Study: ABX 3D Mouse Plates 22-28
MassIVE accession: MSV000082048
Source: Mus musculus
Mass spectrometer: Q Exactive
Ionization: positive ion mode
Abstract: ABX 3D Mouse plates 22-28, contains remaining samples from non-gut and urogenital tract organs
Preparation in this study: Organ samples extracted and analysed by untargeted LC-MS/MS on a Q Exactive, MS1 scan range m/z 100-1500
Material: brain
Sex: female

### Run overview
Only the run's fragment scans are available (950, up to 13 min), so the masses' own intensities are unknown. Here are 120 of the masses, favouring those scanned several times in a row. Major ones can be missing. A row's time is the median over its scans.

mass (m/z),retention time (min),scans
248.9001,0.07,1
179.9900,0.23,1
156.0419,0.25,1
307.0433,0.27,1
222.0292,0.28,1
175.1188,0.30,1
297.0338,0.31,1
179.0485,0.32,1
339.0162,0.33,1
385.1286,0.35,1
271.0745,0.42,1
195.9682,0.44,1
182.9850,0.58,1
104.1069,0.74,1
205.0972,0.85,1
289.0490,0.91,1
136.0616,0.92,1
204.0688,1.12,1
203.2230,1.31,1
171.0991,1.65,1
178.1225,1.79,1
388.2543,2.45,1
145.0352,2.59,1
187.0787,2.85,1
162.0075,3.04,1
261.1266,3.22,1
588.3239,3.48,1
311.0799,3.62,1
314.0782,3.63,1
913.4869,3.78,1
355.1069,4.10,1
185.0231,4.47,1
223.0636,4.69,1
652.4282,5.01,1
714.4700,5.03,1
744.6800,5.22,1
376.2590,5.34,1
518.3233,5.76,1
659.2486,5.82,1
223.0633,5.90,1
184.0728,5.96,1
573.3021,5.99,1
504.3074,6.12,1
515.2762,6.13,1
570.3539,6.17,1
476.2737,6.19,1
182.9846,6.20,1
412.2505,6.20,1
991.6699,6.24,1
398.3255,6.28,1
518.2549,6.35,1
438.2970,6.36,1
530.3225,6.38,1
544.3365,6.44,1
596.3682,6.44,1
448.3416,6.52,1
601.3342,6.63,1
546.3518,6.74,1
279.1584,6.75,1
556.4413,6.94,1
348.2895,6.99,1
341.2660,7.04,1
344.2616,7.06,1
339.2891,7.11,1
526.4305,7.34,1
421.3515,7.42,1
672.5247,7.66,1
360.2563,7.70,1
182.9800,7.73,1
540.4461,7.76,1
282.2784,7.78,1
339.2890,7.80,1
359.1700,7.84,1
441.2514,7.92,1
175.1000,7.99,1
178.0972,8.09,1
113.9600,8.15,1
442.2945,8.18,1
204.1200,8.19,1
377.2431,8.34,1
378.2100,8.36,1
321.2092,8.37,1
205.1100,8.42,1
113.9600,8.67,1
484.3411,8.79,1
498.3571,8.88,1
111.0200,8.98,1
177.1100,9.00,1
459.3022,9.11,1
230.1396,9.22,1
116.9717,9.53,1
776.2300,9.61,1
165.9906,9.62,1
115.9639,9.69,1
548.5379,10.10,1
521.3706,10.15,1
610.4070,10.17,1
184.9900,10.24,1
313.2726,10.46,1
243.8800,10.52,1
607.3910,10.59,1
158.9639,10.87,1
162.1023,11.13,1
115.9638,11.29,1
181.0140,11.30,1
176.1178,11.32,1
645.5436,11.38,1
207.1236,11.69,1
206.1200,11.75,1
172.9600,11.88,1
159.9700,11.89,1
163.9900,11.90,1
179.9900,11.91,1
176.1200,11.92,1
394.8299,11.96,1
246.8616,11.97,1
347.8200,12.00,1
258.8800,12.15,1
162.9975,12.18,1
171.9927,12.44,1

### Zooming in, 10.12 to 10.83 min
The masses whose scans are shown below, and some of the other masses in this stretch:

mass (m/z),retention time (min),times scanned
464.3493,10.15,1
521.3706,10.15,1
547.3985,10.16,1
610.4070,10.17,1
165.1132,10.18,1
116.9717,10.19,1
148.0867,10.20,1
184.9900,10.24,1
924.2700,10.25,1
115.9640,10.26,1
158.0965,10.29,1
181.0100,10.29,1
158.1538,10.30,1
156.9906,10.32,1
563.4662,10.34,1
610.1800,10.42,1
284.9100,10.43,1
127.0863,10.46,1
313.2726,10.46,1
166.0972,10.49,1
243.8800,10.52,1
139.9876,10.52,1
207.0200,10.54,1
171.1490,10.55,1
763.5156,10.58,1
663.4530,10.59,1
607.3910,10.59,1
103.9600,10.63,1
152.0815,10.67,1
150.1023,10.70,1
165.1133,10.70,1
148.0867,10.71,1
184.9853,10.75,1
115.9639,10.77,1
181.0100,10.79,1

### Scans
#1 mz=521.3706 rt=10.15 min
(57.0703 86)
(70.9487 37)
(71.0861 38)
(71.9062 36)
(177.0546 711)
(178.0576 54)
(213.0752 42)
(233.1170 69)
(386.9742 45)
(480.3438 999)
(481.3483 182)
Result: By mass alone: 57.0703 C4H9+. Tentative formulas, best first: C26H54N2O6P+, score 0.10. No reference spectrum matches.

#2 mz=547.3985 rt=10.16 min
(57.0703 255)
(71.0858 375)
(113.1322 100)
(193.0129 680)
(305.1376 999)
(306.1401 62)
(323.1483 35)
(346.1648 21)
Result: Ion C33H55O6+, likely [M+H]+ of C33H54O6; structure open. Class: Benzene and substituted derivatives.

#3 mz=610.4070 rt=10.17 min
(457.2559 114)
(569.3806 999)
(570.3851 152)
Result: Best ion formula, uncertain: C35H57NNaO6+. This ion alone may not settle the call.

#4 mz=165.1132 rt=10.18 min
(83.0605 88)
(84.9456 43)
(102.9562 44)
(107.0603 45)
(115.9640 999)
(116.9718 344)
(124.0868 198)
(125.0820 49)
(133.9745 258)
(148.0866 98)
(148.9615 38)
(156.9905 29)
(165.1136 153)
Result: Best ion formula, uncertain: C8H13N4+. A better scan would help confirm this. Some main peaks are unassigned, so the spectrum may be mixed.

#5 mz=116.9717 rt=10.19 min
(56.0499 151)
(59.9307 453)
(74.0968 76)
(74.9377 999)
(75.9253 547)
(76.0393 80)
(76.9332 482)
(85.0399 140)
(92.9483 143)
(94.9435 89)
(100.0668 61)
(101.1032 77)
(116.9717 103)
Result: Likely inorganic or metal-containing ion.

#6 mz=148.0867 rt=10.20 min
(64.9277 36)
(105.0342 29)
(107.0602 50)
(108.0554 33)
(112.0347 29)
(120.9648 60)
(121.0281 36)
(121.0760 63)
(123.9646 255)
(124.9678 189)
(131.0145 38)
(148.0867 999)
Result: Neutral losses: HCN to 121.0760. Ion C8H10N3+, likely [M+H]+ of C8H9N3; structure open.

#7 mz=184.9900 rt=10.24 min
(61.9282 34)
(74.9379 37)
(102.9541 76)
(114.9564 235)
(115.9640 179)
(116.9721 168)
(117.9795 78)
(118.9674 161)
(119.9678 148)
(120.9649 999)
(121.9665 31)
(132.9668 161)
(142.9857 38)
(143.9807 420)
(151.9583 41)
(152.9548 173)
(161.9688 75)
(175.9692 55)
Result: Likely inorganic or metal-containing ion.

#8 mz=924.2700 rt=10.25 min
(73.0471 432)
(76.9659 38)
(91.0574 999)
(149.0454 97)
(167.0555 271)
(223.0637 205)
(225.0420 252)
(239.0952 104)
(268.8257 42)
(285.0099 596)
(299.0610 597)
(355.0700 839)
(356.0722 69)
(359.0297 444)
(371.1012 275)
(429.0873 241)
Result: Likely siloxane background ion.

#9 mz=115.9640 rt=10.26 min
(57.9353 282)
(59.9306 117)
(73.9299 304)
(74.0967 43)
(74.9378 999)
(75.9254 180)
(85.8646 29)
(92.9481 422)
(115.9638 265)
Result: Likely inorganic or metal-containing ion.

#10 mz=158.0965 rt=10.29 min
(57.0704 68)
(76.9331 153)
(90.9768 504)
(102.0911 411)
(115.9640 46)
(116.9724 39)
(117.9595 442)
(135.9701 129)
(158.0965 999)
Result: Likely inorganic or metal-containing ion. A better scan would help confirm this.

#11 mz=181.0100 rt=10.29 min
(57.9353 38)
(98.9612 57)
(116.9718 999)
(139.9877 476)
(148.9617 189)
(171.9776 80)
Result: Likely inorganic or metal-containing ion.

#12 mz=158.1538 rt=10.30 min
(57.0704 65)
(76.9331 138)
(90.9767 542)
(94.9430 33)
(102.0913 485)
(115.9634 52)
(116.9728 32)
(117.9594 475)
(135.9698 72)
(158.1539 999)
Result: Neutral losses: C4H8 to 102.0913. Ion C9H20NO+, likely [M+H]+ of C9H19NO; structure open.

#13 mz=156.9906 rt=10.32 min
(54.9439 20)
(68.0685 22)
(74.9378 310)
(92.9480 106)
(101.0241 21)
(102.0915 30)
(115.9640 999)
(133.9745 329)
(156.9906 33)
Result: Likely inorganic or metal-containing ion.

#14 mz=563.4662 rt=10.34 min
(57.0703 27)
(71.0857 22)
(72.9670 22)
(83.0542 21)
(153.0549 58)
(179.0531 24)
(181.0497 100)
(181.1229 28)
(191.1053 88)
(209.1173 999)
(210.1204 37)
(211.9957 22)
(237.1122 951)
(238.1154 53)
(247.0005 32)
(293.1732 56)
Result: Composition C35H63O5+; not identified further.

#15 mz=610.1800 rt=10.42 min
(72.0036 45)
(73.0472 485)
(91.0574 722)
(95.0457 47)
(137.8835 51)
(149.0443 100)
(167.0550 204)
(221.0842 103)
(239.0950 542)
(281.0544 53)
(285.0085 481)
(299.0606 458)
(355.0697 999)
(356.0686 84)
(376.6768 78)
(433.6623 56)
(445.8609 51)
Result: Likely siloxane background ion.

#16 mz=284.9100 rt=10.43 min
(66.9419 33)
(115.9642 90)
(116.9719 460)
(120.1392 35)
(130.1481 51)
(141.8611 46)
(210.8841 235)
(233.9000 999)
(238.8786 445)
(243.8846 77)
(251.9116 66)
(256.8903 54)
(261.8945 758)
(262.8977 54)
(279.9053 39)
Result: Likely inorganic or metal-containing ion.

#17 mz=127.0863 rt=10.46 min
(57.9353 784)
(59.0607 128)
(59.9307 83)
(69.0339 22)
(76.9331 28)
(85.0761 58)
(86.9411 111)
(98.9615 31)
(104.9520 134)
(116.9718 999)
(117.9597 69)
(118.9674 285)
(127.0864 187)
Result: Ion C6H11N2O+, likely [M+H]+ of C6H10N2O; structure open. Some main peaks are unassigned, so the spectrum may be mixed.

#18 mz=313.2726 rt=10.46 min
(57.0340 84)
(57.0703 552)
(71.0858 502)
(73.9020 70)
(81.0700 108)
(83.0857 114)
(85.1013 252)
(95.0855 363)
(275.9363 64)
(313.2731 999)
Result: Likely the lipid MG 16:0 (C19H38O4, [M+H-H2O]+).

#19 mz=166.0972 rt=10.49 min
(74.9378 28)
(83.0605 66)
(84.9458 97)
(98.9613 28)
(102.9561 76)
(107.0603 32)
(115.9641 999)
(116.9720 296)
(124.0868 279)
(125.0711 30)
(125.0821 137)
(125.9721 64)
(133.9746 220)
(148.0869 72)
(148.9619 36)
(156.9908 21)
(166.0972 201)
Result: Neutral losses: C2H2O to 124.0868. Composition C8H12N3O+; not identified further. A better scan would help confirm this. Some main peaks are unassigned, so the spectrum may be mixed.

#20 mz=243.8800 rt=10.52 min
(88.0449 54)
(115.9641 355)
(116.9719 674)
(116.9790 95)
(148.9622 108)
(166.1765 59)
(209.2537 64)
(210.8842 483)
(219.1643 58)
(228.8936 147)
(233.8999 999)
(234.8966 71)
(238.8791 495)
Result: Likely inorganic or metal-containing ion.

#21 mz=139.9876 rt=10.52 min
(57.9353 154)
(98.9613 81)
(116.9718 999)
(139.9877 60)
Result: Likely inorganic or metal-containing ion.

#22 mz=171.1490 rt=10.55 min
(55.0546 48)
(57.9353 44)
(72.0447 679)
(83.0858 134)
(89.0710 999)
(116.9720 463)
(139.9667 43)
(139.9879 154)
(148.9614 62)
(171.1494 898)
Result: Tentatively 3-Cyclohexyl-1,1-dimethylurea, CN(C)C(=O)NC1CCCCC1 (C9H18N2O, [M+H]+).
Ranked candidates for C9H18N2O [M+H]+:
- 3-Cyclohexyl-1,1-dimethylurea, CN(C)C(=O)NC1CCCCC1 0.57
- none of these 0.43

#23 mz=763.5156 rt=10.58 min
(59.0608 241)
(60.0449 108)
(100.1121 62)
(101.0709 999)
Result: By mass alone: 101.0709 C4H9N2O+, 100.1121 C6H14N+, 60.0449 C2H6NO+, 59.0608 C2H7N2+. No confident formula. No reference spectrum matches.

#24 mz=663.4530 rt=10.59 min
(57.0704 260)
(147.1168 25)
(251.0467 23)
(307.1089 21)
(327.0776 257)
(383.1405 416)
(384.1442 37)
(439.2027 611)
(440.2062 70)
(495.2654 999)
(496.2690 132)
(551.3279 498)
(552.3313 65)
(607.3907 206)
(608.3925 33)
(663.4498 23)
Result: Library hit: Tris(2,4-di-tert-butylphenyl)phosphate; C42H63O4P; [M+H]+; CC(C)(C)c1ccc(OP(=O)(Oc2ccc(C(C)(C)C)cc2C(C)(C)C)Oc2ccc(C(C)(C)C)cc2C(C)(C)C)c(C(C)(C)C)c1.

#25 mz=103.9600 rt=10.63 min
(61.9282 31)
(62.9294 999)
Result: Likely inorganic or metal-containing ion. A better scan would help confirm this.

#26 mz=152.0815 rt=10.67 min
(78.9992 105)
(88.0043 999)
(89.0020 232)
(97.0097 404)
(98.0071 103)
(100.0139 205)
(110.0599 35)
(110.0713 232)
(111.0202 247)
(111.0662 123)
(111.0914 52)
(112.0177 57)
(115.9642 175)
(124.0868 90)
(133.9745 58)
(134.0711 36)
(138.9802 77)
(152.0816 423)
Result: Neutral losses: C2H2O to 110.0713. Best ion formula, uncertain: C7H10N3O+.

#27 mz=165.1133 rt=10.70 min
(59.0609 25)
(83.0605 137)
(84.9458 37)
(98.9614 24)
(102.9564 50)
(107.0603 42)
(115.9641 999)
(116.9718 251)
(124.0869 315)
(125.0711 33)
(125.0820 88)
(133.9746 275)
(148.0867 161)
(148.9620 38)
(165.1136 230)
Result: Neutral losses: NH3 to 148.0867. Best ion formula, uncertain: C8H13N4+. A better scan would help confirm this. Some main peaks are unassigned, so the spectrum may be mixed.

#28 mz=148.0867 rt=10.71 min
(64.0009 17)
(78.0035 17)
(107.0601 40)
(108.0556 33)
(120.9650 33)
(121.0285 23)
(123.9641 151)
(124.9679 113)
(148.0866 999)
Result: Ion C8H10N3+, likely [M+H]+ of C8H9N3; structure open.

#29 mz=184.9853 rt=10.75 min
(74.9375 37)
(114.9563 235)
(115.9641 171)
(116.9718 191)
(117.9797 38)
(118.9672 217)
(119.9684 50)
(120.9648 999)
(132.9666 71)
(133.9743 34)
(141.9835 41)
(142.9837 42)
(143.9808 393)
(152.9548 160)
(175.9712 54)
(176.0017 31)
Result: Likely inorganic or metal-containing ion.

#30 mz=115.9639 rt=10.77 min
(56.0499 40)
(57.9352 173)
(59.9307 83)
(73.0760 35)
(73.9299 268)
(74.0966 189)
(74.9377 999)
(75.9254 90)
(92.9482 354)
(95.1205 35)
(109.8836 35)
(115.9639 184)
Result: Likely inorganic or metal-containing ion.

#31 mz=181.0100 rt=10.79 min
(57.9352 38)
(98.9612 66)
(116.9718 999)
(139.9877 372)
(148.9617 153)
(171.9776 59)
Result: Likely inorganic or metal-containing ion.

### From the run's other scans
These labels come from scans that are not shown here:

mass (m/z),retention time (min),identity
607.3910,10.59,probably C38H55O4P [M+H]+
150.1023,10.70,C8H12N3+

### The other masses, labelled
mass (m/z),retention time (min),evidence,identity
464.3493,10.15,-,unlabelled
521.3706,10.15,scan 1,unlabelled
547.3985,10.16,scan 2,probably C33H54O6 [M+H]+
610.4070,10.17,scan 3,tentatively C35H57NNaO6+
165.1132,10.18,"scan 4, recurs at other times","tentatively C8H13N4+ (the spectrum may be mixed) (perhaps background, or a peak's tail)"
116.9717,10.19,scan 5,probably an inorganic or metal-containing ion
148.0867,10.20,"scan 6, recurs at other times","probably C8H9N3 [M+H]+ (perhaps background, or a peak's tail)"
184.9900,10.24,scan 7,probably an inorganic or metal-containing ion
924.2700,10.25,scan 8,probably a siloxane background ion
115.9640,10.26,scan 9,probably an inorganic or metal-containing ion
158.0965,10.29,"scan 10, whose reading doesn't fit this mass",unlabelled
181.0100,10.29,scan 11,probably an inorganic or metal-containing ion
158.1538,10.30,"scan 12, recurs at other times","probably C9H19NO [M+H]+ (perhaps background, or a peak's tail)"
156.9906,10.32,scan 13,probably an inorganic or metal-containing ion
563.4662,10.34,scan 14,C35H63O5+
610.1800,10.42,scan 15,probably a siloxane background ion
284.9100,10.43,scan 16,probably an inorganic or metal-containing ion
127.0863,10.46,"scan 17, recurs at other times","probably C6H10N2O [M+H]+ (the spectrum may be mixed) (perhaps background, or a peak's tail)"
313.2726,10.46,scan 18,"likely MG 16:0, C19H38O4 [M+H-H2O]+"
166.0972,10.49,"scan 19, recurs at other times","probably C8H12N3O+ (the spectrum may be mixed) (perhaps background, or a peak's tail)"
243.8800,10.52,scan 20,probably an inorganic or metal-containing ion
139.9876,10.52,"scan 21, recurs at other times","probably an inorganic or metal-containing ion (perhaps background, or a peak's tail)"
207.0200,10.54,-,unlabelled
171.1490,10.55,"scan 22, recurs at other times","tentatively 3-Cyclohexyl-1,1-dimethylurea, C9H18N2O [M+H]+ (perhaps background, or a peak's tail)"
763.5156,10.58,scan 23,unlabelled
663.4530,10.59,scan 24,"putatively Tris(2,4-di-tert-butylphenyl)phosphate, C42H63O4P [M+H]+, usually a lab contaminant"
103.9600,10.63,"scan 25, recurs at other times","probably an inorganic or metal-containing ion (perhaps background, or a peak's tail)"
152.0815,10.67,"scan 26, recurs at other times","tentatively C7H10N3O+ (perhaps background, or a peak's tail)"
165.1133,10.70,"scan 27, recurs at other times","tentatively C8H13N4+ (the spectrum may be mixed) (perhaps background, or a peak's tail)"
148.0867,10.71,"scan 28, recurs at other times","probably C8H9N3 [M+H]+ (perhaps background, or a peak's tail)"
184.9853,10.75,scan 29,probably an inorganic or metal-containing ion
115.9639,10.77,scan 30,probably an inorganic or metal-containing ion
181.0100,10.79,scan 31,probably an inorganic or metal-containing ion